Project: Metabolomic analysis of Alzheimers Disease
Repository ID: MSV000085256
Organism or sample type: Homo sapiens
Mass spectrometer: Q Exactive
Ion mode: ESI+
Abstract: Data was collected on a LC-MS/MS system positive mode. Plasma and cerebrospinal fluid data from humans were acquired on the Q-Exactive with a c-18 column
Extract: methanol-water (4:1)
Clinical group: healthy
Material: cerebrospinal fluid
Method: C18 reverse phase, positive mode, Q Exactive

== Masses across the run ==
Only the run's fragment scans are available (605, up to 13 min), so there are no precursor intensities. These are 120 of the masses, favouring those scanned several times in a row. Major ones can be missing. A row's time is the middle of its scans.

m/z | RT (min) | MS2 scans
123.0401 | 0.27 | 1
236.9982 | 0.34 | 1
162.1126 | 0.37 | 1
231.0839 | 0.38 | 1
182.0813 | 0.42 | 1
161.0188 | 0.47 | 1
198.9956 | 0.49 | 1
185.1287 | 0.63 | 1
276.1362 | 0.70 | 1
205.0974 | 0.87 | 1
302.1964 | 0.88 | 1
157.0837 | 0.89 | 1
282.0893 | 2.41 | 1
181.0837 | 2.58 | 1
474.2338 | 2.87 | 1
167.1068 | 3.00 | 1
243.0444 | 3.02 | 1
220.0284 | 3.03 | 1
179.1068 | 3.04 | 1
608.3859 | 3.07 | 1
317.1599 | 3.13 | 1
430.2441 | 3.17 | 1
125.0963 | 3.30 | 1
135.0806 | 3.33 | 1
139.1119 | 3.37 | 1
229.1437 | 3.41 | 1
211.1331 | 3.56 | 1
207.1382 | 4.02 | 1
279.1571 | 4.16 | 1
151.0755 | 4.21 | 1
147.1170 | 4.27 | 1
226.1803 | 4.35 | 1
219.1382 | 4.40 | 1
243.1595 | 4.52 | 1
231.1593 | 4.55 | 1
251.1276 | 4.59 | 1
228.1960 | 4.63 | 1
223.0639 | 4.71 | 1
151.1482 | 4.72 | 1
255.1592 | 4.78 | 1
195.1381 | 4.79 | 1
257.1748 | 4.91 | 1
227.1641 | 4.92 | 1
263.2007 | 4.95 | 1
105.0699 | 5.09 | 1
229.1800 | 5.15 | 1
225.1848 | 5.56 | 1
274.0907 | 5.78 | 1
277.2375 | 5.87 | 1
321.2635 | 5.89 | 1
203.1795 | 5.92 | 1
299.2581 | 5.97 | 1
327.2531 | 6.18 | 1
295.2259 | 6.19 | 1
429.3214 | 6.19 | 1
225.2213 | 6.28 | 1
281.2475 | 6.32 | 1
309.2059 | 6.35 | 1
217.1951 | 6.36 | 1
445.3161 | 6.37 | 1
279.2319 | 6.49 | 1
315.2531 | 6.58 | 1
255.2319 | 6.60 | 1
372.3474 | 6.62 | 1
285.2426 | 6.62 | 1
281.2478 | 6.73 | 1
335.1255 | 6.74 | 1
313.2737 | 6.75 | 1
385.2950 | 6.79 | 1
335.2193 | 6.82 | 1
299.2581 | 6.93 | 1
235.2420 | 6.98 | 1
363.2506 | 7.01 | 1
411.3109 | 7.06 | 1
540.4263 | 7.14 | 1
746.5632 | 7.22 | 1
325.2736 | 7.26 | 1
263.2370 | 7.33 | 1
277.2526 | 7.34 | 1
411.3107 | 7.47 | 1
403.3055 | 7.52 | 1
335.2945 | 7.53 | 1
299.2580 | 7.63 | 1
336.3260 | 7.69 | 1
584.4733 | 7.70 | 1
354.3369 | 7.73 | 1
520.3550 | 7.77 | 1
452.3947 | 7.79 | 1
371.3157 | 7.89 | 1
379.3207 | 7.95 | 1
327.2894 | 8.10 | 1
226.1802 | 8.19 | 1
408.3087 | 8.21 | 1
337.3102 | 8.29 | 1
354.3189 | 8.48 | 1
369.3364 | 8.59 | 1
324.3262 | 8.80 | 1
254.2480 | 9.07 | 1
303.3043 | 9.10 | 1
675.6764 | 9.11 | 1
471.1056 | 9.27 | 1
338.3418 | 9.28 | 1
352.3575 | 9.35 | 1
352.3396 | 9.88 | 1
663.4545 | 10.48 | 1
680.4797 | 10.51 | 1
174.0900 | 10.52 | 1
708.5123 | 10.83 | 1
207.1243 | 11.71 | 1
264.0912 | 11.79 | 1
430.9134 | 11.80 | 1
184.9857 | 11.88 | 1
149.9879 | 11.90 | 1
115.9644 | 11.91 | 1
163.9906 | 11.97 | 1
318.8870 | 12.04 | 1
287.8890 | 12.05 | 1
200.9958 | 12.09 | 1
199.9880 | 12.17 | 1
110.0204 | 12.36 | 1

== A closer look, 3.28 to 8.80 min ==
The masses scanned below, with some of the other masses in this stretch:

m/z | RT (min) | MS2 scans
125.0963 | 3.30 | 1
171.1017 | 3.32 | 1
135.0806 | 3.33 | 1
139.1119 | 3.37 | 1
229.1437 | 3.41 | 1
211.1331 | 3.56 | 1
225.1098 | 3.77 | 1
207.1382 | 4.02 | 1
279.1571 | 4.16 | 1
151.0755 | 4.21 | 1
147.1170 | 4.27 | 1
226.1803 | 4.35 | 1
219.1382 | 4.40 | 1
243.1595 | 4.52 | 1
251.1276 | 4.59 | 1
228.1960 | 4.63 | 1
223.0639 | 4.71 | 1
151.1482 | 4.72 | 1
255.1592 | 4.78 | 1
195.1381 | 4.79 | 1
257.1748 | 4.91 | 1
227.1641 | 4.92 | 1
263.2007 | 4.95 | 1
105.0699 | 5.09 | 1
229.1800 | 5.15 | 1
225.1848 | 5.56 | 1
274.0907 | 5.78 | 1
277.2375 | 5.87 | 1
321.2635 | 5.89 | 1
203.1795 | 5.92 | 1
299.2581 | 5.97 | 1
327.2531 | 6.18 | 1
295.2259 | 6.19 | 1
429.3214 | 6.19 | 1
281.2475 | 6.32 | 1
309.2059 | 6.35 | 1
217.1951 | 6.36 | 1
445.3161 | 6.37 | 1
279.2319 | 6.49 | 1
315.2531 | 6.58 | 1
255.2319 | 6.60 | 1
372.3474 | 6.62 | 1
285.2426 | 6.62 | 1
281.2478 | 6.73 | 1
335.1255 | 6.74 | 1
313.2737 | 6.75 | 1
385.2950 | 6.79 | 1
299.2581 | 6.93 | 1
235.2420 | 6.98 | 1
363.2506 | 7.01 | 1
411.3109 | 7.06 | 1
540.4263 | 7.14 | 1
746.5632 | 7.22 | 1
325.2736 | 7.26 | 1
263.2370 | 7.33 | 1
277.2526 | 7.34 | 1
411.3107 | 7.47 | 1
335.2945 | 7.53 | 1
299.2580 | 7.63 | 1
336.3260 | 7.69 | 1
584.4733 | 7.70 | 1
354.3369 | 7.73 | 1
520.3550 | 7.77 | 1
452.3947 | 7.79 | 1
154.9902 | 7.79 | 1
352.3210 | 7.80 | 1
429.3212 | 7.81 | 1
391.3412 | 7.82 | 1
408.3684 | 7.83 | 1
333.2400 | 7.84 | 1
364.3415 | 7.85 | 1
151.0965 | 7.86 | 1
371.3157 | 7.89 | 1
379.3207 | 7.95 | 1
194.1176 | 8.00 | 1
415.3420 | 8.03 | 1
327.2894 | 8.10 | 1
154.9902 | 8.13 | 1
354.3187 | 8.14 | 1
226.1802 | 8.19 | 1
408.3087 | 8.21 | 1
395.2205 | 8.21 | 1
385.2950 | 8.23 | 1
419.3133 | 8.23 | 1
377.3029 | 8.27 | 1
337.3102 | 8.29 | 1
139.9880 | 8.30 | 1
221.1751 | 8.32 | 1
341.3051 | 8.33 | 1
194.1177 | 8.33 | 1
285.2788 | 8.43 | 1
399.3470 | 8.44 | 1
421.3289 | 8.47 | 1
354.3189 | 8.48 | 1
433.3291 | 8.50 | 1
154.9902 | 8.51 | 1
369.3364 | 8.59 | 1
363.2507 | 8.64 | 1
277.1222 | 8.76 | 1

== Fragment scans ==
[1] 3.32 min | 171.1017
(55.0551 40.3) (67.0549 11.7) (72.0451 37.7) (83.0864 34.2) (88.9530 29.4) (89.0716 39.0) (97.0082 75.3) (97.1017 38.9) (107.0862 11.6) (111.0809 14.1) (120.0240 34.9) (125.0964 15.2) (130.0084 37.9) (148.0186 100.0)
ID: Ion formula C9H15O3+; adduct and structure open. Much of the strong signal is not assigned to this ion.

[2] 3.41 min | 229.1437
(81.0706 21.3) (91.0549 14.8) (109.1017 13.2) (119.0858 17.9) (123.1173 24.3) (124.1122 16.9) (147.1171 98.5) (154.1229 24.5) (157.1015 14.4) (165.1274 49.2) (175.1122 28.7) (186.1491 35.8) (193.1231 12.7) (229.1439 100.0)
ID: Probably FA 12:2;O2, C12H20O4, as [M+H]+. Confidence 0.73.
Fragment ions:
  81.0706: C6H9+
  91.0549: C7H7+
  109.1017: C8H13+
  119.0858: C9H11+
  147.1171: C11H15+
  157.1015: C12H13+
  165.1274: C11H17O+
  175.1122: C12H15O+
  193.1231: C12H17O2+
  229.1439: C12H21O4+ precursor

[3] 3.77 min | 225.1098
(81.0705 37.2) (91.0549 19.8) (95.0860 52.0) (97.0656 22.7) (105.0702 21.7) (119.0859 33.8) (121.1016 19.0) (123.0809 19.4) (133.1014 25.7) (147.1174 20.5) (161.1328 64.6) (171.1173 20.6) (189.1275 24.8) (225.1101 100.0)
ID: Ion formula C10H18NaO4+; adduct and structure open. This ion alone may not settle the call. Confidence 0.98.
Fragment ions:
  81.0705: C6H9+
  91.0549: C7H7+
  95.0860: C7H11+
  97.0656: C6H9O+
  105.0702: C8H9+
  119.0859: C9H11+
  123.0809: C8H11O+
  133.1014: C10H13+
  225.1101: C10H18NaO4+ precursor

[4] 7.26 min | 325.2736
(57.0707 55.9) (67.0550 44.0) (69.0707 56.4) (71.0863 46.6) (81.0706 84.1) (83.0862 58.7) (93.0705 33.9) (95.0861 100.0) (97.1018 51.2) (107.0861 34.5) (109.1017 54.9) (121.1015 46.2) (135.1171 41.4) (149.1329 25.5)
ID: Likely formula C20H38O4 ([M+H-H2O]+, ion C20H37O3+). Confidence 0.89. Class: Glycerolipids.
Fragment ions:
  57.0707: C4H9+
  67.0550: C5H7+
  69.0707: C5H9+
  71.0863: C5H11+
  81.0706: C6H9+
  83.0862: C6H11+
  93.0705: C7H9+
  95.0861: C7H11+
  97.1018: C7H13+
  107.0861: C8H11+
  109.1017: C8H13+
  135.1171: C10H15+
  149.1329: C11H17+

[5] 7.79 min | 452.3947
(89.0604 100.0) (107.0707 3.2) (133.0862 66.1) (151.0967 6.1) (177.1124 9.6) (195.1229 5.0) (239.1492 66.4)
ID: Likely CCCCCCCCCCCCCCOCCOCCOCCOCCOCCO or a close isomer (C24H50O6, [M+NH4]+). Confidence 0.75. Class: Organooxygen compounds.
Fragment ions:
  151.0967: C6H15O4+
  195.1229: C8H19O5+
  239.1492: C10H23O6+

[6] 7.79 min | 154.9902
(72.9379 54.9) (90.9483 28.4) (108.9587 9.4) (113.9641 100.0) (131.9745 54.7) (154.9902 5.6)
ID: Reads as inorganic or metal-containing ion. Confidence 0.80.

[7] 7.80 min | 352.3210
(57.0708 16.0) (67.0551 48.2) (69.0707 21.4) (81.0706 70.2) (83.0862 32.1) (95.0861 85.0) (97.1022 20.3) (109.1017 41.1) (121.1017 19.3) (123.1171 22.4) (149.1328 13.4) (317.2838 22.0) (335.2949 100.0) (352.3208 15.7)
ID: Tentatively the lipid FA 22:3 (C22H38O2, [M+NH4]+). Confidence 0.50.
Fragment ions:
  57.0708: C4H9+
  67.0551: C5H7+
  69.0707: C5H9+
  81.0706: C6H9+
  83.0862: C6H11+
  95.0861: C7H11+
  97.1022: C7H13+
  109.1017: C8H13+
  149.1328: C11H17+
  335.2949: C22H39O2+
  352.3208: C22H42NO2+ precursor

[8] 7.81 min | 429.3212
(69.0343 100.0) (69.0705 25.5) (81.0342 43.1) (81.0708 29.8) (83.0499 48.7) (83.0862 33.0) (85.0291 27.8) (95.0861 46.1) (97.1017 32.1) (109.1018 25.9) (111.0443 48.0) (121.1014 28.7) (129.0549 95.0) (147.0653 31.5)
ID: Tentatively Sorbitan monooleate, CCCCCCCCC=CCCCCCCCC(=O)OCC(O)C1OCC(O)C1O or a related isomer (C24H44O6, [M+H]+). Confidence 0.53. Class: Fatty Acyls.
Fragment ions:
  69.0343: C4H5O+
  69.0705: C5H9+
  81.0342: C5H5O+
  81.0708: C6H9+
  83.0499: C5H7O+
  83.0862: C6H11+
  85.0291: C4H5O2+
  95.0861: C7H11+
  97.1017: C7H13+
  109.1018: C8H13+
  111.0443: C6H7O2+
  129.0549: C6H9O3+
  147.0653: C6H11O4+

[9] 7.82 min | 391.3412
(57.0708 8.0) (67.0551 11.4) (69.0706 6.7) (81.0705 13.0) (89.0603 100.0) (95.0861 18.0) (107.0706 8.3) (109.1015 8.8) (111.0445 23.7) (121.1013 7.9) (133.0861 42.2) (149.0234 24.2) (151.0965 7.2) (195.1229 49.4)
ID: Likely formula C22H46O5 ([M+H]+, ion C22H47O5+). Confidence 0.81.
Fragment ions:
  57.0708: C4H9+
  67.0551: C5H7+
  69.0706: C5H9+
  81.0705: C6H9+
  95.0861: C7H11+
  107.0706: C4H11O3+
  109.1015: C8H13+
  111.0445: C6H7O2+
  151.0965: C6H15O4+
  195.1229: C8H19O5+
Candidates for C22H46O5 [M+H]+, with the chance of each:
  2-[2-[2-(2-tetradecoxyethoxy)ethoxy]ethoxy]ethanol, CCCCCCCCCCCCCCOCCOCCOCCOCCO (49%)
  other (51%)

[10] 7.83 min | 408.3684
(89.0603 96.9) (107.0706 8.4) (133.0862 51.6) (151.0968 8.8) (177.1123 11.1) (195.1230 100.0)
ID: Elutes with scan 9, and the two masses fit one molecule, C22H46O5, as [M+H]+ there and [M+NH4]+ here. Tentatively 2-[2-[2-(2-tetradecoxyethoxy)ethoxy]ethoxy]ethanol, CCCCCCCCCCCCCCOCCOCCOCCOCCO or a related isomer (C22H46O5, [M+NH4]+). Confidence 0.65. Class: Organooxygen compounds.
Fragment ions:
  107.0706: C4H11O3+
  151.0968: C6H15O4+
  195.1230: C8H19O5+

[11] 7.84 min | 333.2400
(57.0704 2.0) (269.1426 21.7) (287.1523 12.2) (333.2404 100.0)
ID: Ion formula C19H34NaO3+; adduct and structure open. This ion alone may not settle the call.

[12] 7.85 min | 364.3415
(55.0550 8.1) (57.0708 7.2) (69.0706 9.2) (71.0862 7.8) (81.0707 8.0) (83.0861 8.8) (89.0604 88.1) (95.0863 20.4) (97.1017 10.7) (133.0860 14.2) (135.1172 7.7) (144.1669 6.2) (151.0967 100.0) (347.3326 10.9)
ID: Ion formula probably C20H46NO4+. Confidence 0.72.
Fragment ions:
  55.0550: C4H7+
  57.0708: C4H9+
  69.0706: C5H9+
  71.0862: C5H11+
  81.0707: C6H9+
  83.0861: C6H11+
  95.0863: C7H11+
  97.1017: C7H13+
  135.1172: C10H15+
  151.0967: C6H15O4+
Candidates for C20H42O4 [M+NH4]+, with the chance of each:
  2-[2-(2-tetradecoxyethoxy)ethoxy]ethanol, CCCCCCCCCCCCCCOCCOCCOCCO (44%)
  2-[2-(2-tetradecan-2-yloxyethoxy)ethoxy]ethanol, CCCCCCCCCCCCC(C)OCCOCCOCCO (6%)
  other (50%)

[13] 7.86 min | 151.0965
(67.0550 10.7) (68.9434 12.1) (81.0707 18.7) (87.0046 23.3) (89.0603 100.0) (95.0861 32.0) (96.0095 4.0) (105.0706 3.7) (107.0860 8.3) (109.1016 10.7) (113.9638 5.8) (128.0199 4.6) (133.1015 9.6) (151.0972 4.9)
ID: Tentatively Triethylene glycol, OCCOCCOCCO (C6H14O4, [M+H]+). Confidence 0.68. Class: Organooxygen compounds.
Fragment ions:
  67.0550: C5H7+
  89.0603: C4H9O2+
  151.0972: C6H15O4+ precursor
Candidates for C6H14O4 [M+H]+, with the chance of each:
  Triethylene glycol, OCCOCCOCCO (68%)
  other (32%)

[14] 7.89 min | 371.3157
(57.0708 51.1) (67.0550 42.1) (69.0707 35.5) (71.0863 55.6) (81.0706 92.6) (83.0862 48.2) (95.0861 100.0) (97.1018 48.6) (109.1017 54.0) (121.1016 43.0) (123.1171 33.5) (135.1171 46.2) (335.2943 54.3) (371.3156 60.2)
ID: Likely Docosanedioate, O=C(O)CCCCCCCCCCCCCCCCCCCCC(=O)O or a close isomer (C22H42O4, [M+H]+). Confidence 0.70. Class: Fatty Acyls.
Fragment ions:
  57.0708: C4H9+
  67.0550: C5H7+
  69.0707: C5H9+
  71.0863: C5H11+
  81.0706: C6H9+
  83.0862: C6H11+
  95.0861: C7H11+
  97.1018: C7H13+
  109.1017: C8H13+
  135.1171: C10H15+
  371.3156: C22H43O4+ precursor

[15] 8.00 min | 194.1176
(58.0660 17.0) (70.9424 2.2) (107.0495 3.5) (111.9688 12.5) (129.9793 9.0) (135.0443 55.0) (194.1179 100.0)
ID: Tentatively (4-carboxyphenyl)methyl-trimethylazanium, C[N+](C)(C)Cc1ccc(C(=O)O)cc1 (C11H16NO2, [M]+). Confidence 0.57.
Fragment ions:
  58.0660: C3H8N+
  107.0495: C7H7O+
  135.0443: C8H7O2+
  194.1179: C11H16NO2+ precursor
Candidates for C11H16NO2 [M]+, with the chance of each:
  (4-carboxyphenyl)methyl-trimethylazanium, C[N+](C)(C)Cc1ccc(C(=O)O)cc1 (57%)
  (3-carboxyphenyl)methyl-trimethylazanium, C[N+](C)(C)Cc1cccc(C(=O)O)c1 (6%)
  other (37%)

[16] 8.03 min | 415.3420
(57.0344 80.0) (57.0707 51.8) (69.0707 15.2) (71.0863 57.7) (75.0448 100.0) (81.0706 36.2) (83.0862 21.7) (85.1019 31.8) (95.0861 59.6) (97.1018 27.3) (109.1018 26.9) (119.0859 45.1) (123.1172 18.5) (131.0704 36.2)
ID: Likely formula C24H46O5 ([M+H]+, ion C24H47O5+). Confidence 0.81. Class: Glycerolipids.
Fragment ions:
  57.0344: C3H5O+
  57.0707: C4H9+
  69.0707: C5H9+
  71.0863: C5H11+
  75.0448: C3H7O2+
  81.0706: C6H9+
  83.0862: C6H11+
  85.1019: C6H13+
  95.0861: C7H11+
  97.1018: C7H13+
  109.1018: C8H13+
  119.0859: C9H11+
  131.0704: C6H11O3+
Candidates for C24H48O6 [M+H-H2O]+, with the chance of each:
  3-(2,3-Dihydroxypropoxy)-2-hydroxypropyl stearate, CCCCCCCCCCCCCCCCCC(=O)OCC(O)COCC(O)CO (11%)
  [2-(2,3-dihydroxypropoxy)-3-hydroxypropyl] octadecanoate, CCCCCCCCCCCCCCCCCC(=O)OCC(CO)OCC(O)CO (3%)
  other (86%)

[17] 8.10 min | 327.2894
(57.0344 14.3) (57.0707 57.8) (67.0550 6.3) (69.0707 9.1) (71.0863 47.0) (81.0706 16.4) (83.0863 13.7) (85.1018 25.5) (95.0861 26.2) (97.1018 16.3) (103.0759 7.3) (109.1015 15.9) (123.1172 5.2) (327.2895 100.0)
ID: Tentatively the lipid MG 17:0 (C20H40O4, [M+H-H2O]+). Confidence 0.67.
Fragment ions:
  57.0344: C3H5O+
  57.0707: C4H9+
  67.0550: C5H7+
  69.0707: C5H9+
  71.0863: C5H11+
  81.0706: C6H9+
  83.0863: C6H11+
  85.1018: C6H13+
  95.0861: C7H11+
  97.1018: C7H13+
  103.0759: C5H11O2+
  109.1015: C8H13+
  327.2895: C20H39O3+ precursor

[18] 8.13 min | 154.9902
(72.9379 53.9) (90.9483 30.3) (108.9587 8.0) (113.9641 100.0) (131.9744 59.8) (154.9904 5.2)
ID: Reads as inorganic or metal-containing ion. Confidence 0.80.

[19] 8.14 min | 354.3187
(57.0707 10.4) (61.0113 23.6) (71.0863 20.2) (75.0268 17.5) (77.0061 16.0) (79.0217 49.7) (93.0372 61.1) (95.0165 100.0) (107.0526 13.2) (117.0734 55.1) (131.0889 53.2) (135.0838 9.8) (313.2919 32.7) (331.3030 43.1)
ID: Small ions: 71.0863 C5H11+.

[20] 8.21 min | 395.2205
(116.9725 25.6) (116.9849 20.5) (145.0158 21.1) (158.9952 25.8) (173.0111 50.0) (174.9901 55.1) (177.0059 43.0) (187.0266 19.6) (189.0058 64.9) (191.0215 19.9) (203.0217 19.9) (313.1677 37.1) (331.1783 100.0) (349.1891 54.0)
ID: Unknown.

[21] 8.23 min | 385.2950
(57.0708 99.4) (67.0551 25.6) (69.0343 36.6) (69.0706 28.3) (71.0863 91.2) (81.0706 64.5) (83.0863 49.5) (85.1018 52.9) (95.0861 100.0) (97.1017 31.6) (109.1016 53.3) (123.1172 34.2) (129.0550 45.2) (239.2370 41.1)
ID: Ion formula C22H41O5+; adduct and structure open. Confidence 1.00.
Fragment ions:
  57.0708: C4H9+
  67.0551: C5H7+
  69.0343: C4H5O+
  69.0706: C5H9+
  71.0863: C5H11+
  81.0706: C6H9+
  83.0863: C6H11+
  85.1018: C6H13+
  95.0861: C7H11+
  97.1017: C7H13+
  109.1016: C8H13+
  129.0550: C6H9O3+

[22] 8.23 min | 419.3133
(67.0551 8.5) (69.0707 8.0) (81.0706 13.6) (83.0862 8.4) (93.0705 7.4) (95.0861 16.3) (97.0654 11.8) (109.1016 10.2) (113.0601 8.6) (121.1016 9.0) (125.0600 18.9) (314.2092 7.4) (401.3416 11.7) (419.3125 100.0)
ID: Likely formula C24H44O4 ([M+Na]+, ion C24H44NaO4+). A better scan would help confirm this. Confidence 0.83.
Fragment ions:
  67.0551: C5H7+
  69.0707: C5H9+
  81.0706: C6H9+
  83.0862: C6H11+
  93.0705: C7H9+
  95.0861: C7H11+
  97.0654: C6H9O+
  109.1016: C8H13+
  113.0601: C6H9O2+
  125.0600: C7H9O2+
  419.3125: C24H44NaO4+ precursor

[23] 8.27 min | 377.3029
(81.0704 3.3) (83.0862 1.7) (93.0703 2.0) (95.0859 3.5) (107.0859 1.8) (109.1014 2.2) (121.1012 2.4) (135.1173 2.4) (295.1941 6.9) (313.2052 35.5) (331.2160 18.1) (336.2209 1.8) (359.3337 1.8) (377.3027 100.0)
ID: Small ions: 135.1173 C10H15+, 109.1014 C8H13+, 107.0859 C8H11+, 95.0859 C7H11+, 93.0703 C7H9+, 81.0704 C6H9+.

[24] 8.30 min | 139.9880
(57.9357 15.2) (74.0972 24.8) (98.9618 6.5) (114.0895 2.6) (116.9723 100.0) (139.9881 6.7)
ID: Reads as inorganic or metal-containing ion. Confidence 0.80.

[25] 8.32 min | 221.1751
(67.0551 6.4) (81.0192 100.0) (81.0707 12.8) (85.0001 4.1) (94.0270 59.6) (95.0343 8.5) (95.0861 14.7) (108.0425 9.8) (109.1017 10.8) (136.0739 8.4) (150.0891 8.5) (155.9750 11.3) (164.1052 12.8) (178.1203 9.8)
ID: No annotation.

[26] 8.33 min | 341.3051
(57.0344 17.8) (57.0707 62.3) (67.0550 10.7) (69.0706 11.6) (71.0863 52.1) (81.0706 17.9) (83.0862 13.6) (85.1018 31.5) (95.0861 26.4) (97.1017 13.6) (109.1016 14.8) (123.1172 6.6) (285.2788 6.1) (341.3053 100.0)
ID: Probably MG 18:0, C21H42O4, as [M+H-H2O]+. Confidence 0.81.
Fragment ions:
  57.0344: C3H5O+
  57.0707: C4H9+
  67.0550: C5H7+
  69.0706: C5H9+
  71.0863: C5H11+
  81.0706: C6H9+
  83.0862: C6H11+
  85.1018: C6H13+
  95.0861: C7H11+
  97.1017: C7H13+
  109.1016: C8H13+
  341.3053: C21H41O3+ precursor

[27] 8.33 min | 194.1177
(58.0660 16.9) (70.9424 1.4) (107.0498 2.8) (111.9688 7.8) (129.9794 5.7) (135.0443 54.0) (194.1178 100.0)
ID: Tentatively (4-carboxyphenyl)methyl-trimethylazanium, C[N+](C)(C)Cc1ccc(C(=O)O)cc1 (C11H16NO2, [M]+). Confidence 0.58.
Fragment ions:
  58.0660: C3H8N+
  107.0498: C7H7O+
  135.0443: C8H7O2+
  194.1178: C11H16NO2+ precursor
Candidates for C11H16NO2 [M]+, with the chance of each:
  (4-carboxyphenyl)methyl-trimethylazanium, C[N+](C)(C)Cc1ccc(C(=O)O)cc1 (58%)
  (3-carboxyphenyl)methyl-trimethylazanium, C[N+](C)(C)Cc1cccc(C(=O)O)c1 (6%)
  other (36%)

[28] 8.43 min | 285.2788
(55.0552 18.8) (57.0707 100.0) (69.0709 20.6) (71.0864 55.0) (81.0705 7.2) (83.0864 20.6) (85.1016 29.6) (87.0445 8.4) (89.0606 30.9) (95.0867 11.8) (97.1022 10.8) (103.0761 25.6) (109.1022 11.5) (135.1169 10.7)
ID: Tentatively stearic acid, CCCCCCCCCCCCCCCCCC(=O)O or a related isomer (C18H36O2, [M+H]+). Confidence 0.51. Class: Fatty Acyls.
Fragment ions:
  55.0552: C4H7+
  57.0707: C4H9+
  69.0709: C5H9+
  71.0864: C5H11+
  81.0705: C6H9+
  83.0864: C6H11+
  85.1016: C6H13+
  87.0445: C4H7O2+
  95.0867: C7H11+
  97.1022: C7H13+
  103.0761: C5H11O2+
  109.1022: C8H13+
  135.1169: C10H15+

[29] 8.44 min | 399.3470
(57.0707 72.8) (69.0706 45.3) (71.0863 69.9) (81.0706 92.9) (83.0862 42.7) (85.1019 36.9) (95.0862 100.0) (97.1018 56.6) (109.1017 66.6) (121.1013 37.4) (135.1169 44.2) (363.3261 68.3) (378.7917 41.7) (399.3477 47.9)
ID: Tentatively Tetracosanedioic acid, O=C(O)CCCCCCCCCCCCCCCCCCCCCCC(=O)O or a related isomer (C24H46O4, [M+H]+). Confidence 0.50. Class: Fatty Acyls.
Fragment ions:
  57.0707: C4H9+
  69.0706: C5H9+
  71.0863: C5H11+
  81.0706: C6H9+
  83.0862: C6H11+
  85.1019: C6H13+
  95.0862: C7H11+
  97.1018: C7H13+
  109.1017: C8H13+
  135.1169: C10H15+
  363.3261: C24H43O2+
  399.3477: C24H47O4+ precursor

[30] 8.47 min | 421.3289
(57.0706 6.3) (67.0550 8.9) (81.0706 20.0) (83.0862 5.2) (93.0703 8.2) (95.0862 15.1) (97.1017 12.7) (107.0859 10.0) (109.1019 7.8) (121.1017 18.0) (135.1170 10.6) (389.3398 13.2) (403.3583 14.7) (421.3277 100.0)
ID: Comes out with scan 29, and the two masses fit one molecule, C24H46O4, as [M+H]+ there and [M+Na]+ here. Going by this scan only: Small ions: 135.1170 C10H15+, 109.1019 C8H13+, 107.0859 C8H11+, 97.1017 C7H13+, 95.0862 C7H11+, 93.0703 C7H9+, 83.0862 C6H11+, 81.0706 C6H9+, 67.0550 C5H7+, 57.0706 C4H9+. Ranked ion formulas (unconfirmed): C24H46NaO4+ 0.09.

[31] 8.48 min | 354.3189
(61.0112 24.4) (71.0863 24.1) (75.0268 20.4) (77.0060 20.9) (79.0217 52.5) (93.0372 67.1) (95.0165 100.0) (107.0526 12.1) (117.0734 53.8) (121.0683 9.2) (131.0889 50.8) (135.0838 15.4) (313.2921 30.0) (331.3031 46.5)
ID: Small ions: 71.0863 C5H11+.

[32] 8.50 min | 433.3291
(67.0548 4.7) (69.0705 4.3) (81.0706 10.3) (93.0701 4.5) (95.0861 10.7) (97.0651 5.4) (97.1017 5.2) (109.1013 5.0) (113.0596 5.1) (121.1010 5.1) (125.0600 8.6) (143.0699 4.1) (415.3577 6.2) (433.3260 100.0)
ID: Small ions: 125.0600 C7H9O2+, 109.1013 C8H13+, 97.1017 C7H13+, 97.0651 C6H9O+, 95.0861 C7H11+, 93.0701 C7H9+, 81.0706 C6H9+, 69.0705 C5H9+, 67.0548 C5H7+.

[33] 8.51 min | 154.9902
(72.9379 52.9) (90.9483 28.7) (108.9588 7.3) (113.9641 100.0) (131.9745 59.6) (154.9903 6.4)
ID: Reads as inorganic or metal-containing ion. Confidence 0.80.

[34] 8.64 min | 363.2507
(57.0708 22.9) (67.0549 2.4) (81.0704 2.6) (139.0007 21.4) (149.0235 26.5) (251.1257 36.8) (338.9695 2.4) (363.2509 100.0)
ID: Tentatively Bis(2-ethylhexyl), CCCCC(CC)COC(=O)C=CC(=O)OCC(CC)CCCC (C20H36O4, [M+Na]+). Confidence 0.68. Class: Fatty Acyls.
Fragment ions:
  57.0708: C4H9+
  67.0549: C5H7+
  81.0704: C6H9+
  139.0007: C4H4NaO4+
  251.1257: C12H20NaO4+
  363.2509: C20H36NaO4+ precursor
Candidates for C20H36O4 [M+Na]+, with the chance of each:
  Bis(2-ethylhexyl), CCCCC(CC)COC(=O)C=CC(=O)OCC(CC)CCCC (68%)
  2-Butenedioic acid (2Z)-, dioctyl ester, CCCCCCCCOC(=O)C=CC(=O)OCCCCCCCC (11%)
  bis(6-methylheptyl) (Z)-but-2-enedioate, CC(C)CCCCCOC(=O)C=CC(=O)OCCCCCC(C)C (8%)
  other (13%)

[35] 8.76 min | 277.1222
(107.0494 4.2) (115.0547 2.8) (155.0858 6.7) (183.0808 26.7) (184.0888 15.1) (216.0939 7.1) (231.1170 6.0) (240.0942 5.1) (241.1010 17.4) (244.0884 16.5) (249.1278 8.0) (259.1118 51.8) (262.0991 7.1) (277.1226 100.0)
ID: Likely formula C19H16O2 ([M+H]+, ion C19H17O2+). Confidence 0.99.
Fragment ions:
  107.0494: C7H7O+
  115.0547: C9H7+
  155.0858: C12H11+
  183.0808: C13H11O+
  184.0888: C13H12O+•
  216.0939: C17H12+•
  231.1170: C18H15+
  244.0884: C18H12O+•
  249.1278: C18H17O+
  262.0991: C18H14O2+•
  277.1226: C19H17O2+ precursor
Candidates for C19H16O2 [M+H]+, with the chance of each:
  2-[2-(2-hydroxyphenyl)-3-methylphenyl]phenol, Cc1cccc(-c2ccccc2O)c1-c1ccccc1O (11%)
  2-[3-(2-hydroxyphenyl)-2-methylphenyl]phenol, Cc1c(-c2ccccc2O)cccc1-c1ccccc1O (10%)
  other (79%)

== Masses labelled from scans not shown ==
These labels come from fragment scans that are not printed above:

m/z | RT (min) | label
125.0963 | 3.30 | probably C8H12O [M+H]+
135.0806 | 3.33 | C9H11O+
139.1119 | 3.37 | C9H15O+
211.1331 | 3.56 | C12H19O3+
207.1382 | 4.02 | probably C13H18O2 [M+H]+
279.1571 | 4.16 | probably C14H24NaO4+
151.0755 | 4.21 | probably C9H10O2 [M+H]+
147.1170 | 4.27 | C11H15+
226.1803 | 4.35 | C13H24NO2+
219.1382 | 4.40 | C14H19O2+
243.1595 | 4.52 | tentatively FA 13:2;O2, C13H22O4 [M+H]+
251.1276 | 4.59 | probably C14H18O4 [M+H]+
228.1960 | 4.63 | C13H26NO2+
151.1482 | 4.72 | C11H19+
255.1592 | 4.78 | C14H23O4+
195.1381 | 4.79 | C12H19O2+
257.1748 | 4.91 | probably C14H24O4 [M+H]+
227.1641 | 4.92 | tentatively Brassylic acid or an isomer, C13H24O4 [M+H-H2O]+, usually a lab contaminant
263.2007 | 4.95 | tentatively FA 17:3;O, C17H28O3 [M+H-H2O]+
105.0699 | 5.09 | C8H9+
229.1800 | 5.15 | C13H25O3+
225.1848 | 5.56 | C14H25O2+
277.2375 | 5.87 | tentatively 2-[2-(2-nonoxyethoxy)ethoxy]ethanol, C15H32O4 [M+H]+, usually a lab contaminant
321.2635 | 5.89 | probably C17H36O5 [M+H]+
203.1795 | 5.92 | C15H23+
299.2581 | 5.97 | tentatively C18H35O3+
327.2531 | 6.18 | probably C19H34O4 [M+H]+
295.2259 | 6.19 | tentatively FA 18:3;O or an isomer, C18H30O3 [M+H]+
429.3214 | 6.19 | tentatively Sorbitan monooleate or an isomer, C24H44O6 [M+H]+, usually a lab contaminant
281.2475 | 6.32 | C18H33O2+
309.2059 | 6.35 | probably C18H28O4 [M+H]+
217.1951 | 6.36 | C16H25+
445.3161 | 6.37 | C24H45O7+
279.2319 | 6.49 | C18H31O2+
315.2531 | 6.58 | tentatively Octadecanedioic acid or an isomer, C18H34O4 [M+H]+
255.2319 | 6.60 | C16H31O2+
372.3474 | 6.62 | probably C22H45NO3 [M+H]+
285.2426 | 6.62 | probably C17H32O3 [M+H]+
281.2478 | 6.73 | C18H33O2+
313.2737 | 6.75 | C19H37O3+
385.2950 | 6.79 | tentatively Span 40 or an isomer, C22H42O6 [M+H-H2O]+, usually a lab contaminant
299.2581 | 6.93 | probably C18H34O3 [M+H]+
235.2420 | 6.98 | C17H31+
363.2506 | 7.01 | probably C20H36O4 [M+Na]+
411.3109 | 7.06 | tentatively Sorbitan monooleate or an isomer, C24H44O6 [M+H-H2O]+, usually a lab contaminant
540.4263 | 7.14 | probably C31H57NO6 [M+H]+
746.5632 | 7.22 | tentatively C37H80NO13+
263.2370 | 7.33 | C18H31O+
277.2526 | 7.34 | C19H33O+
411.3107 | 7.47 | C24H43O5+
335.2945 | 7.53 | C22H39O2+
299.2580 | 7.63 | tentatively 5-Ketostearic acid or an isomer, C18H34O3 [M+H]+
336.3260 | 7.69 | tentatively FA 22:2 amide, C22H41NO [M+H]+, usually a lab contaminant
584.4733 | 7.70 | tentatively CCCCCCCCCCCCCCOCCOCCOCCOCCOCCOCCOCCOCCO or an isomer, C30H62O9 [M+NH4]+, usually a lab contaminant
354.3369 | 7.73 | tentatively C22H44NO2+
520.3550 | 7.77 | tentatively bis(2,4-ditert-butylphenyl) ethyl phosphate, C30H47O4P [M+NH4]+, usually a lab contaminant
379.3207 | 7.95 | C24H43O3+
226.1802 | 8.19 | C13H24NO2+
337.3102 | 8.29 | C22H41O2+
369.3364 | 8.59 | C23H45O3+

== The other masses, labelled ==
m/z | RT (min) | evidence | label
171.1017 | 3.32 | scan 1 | probably C9H15O3+ (the spectrum may be mixed)
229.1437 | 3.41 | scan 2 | likely FA 12:2;O2, C12H20O4 [M+H]+
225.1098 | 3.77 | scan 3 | probably C10H18NaO4+
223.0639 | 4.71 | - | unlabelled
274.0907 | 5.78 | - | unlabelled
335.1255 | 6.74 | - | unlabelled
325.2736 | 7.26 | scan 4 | probably C20H38O4 [M+H-H2O]+
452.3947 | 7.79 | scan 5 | likely CCCCCCCCCCCCCCOCCOCCOCCOCCOCCO or an isomer, C24H50O6 [M+NH4]+, usually a lab contaminant
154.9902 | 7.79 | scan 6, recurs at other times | probably an inorganic or metal-containing ion (perhaps background, or a peak's tail)
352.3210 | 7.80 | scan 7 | tentatively FA 22:3, C22H38O2 [M+NH4]+
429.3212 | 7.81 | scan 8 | tentatively Sorbitan monooleate or an isomer, C24H44O6 [M+H]+, usually a lab contaminant
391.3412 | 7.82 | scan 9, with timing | probably [M+H]+ of the molecule that gives 408.3684 (C22H46O5), usually a lab contaminant
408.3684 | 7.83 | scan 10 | tentatively 2-[2-[2-(2-tetradecoxyethoxy)ethoxy]ethoxy]ethanol or an isomer, C22H46O5 [M+NH4]+, usually a lab contaminant
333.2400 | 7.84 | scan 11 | probably C19H34NaO3+
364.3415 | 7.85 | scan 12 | tentatively C20H46NO4+, in a PEG-type series, so probably a contaminant
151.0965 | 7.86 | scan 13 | tentatively Triethylene glycol, C6H14O4 [M+H]+, usually a lab contaminant
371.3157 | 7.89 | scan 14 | likely Docosanedioate or an isomer, C22H42O4 [M+H]+
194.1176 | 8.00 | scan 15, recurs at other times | tentatively (4-carboxyphenyl)methyl-trimethylazanium, C11H16NO2 [M]+, usually a lab contaminant (perhaps background, or a peak's tail)
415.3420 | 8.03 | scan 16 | probably C24H46O5 [M+H]+
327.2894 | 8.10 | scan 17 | tentatively MG 17:0, C20H40O4 [M+H-H2O]+
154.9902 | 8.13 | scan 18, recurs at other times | probably an inorganic or metal-containing ion (perhaps background, or a peak's tail)
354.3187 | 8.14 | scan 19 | unlabelled
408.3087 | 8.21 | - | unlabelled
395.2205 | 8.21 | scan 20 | unlabelled
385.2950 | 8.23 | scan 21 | C22H41O5+
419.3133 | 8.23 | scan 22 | probably C24H44O4 [M+Na]+
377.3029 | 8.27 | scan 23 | unlabelled
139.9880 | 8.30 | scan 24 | probably an inorganic or metal-containing ion
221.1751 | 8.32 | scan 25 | unlabelled
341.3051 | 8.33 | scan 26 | likely MG 18:0, C21H42O4 [M+H-H2O]+
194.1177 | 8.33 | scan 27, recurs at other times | tentatively (4-carboxyphenyl)methyl-trimethylazanium, C11H16NO2 [M]+, usually a lab contaminant (perhaps background, or a peak's tail)
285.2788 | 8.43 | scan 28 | tentatively stearic acid or an isomer, C18H36O2 [M+H]+
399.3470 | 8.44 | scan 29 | tentatively Tetracosanedioic acid or an isomer, C24H46O4 [M+H]+
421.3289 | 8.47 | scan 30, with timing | probably [M+Na]+ of the molecule that gives 399.3470 (tentatively Tetracosanedioic acid or an isomer)
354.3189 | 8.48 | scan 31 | unlabelled
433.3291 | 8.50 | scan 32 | unlabelled
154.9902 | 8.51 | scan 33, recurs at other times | probably an inorganic or metal-containing ion (perhaps background, or a peak's tail)
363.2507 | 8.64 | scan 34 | tentatively Bis(2-ethylhexyl), C20H36O4 [M+Na]+, usually a lab contaminant
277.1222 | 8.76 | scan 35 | probably C19H16O2 [M+H]+

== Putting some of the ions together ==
- At 7.83 min, 2 masses probably come from one molecule, tentatively 2-[2-[2-(2-tetradecoxyethoxy)ethoxy]ethoxy]ethanol or an isomer (C22H46O5), usually a lab contaminant: 408.3684 [M+NH4]+ and 391.3412 [M+H]+.
- At 8.44 min, 2 masses probably come from one molecule, tentatively Tetracosanedioic acid or an isomer (C24H46O4): 399.3470 [M+H]+ and 421.3289 [M+Na]+.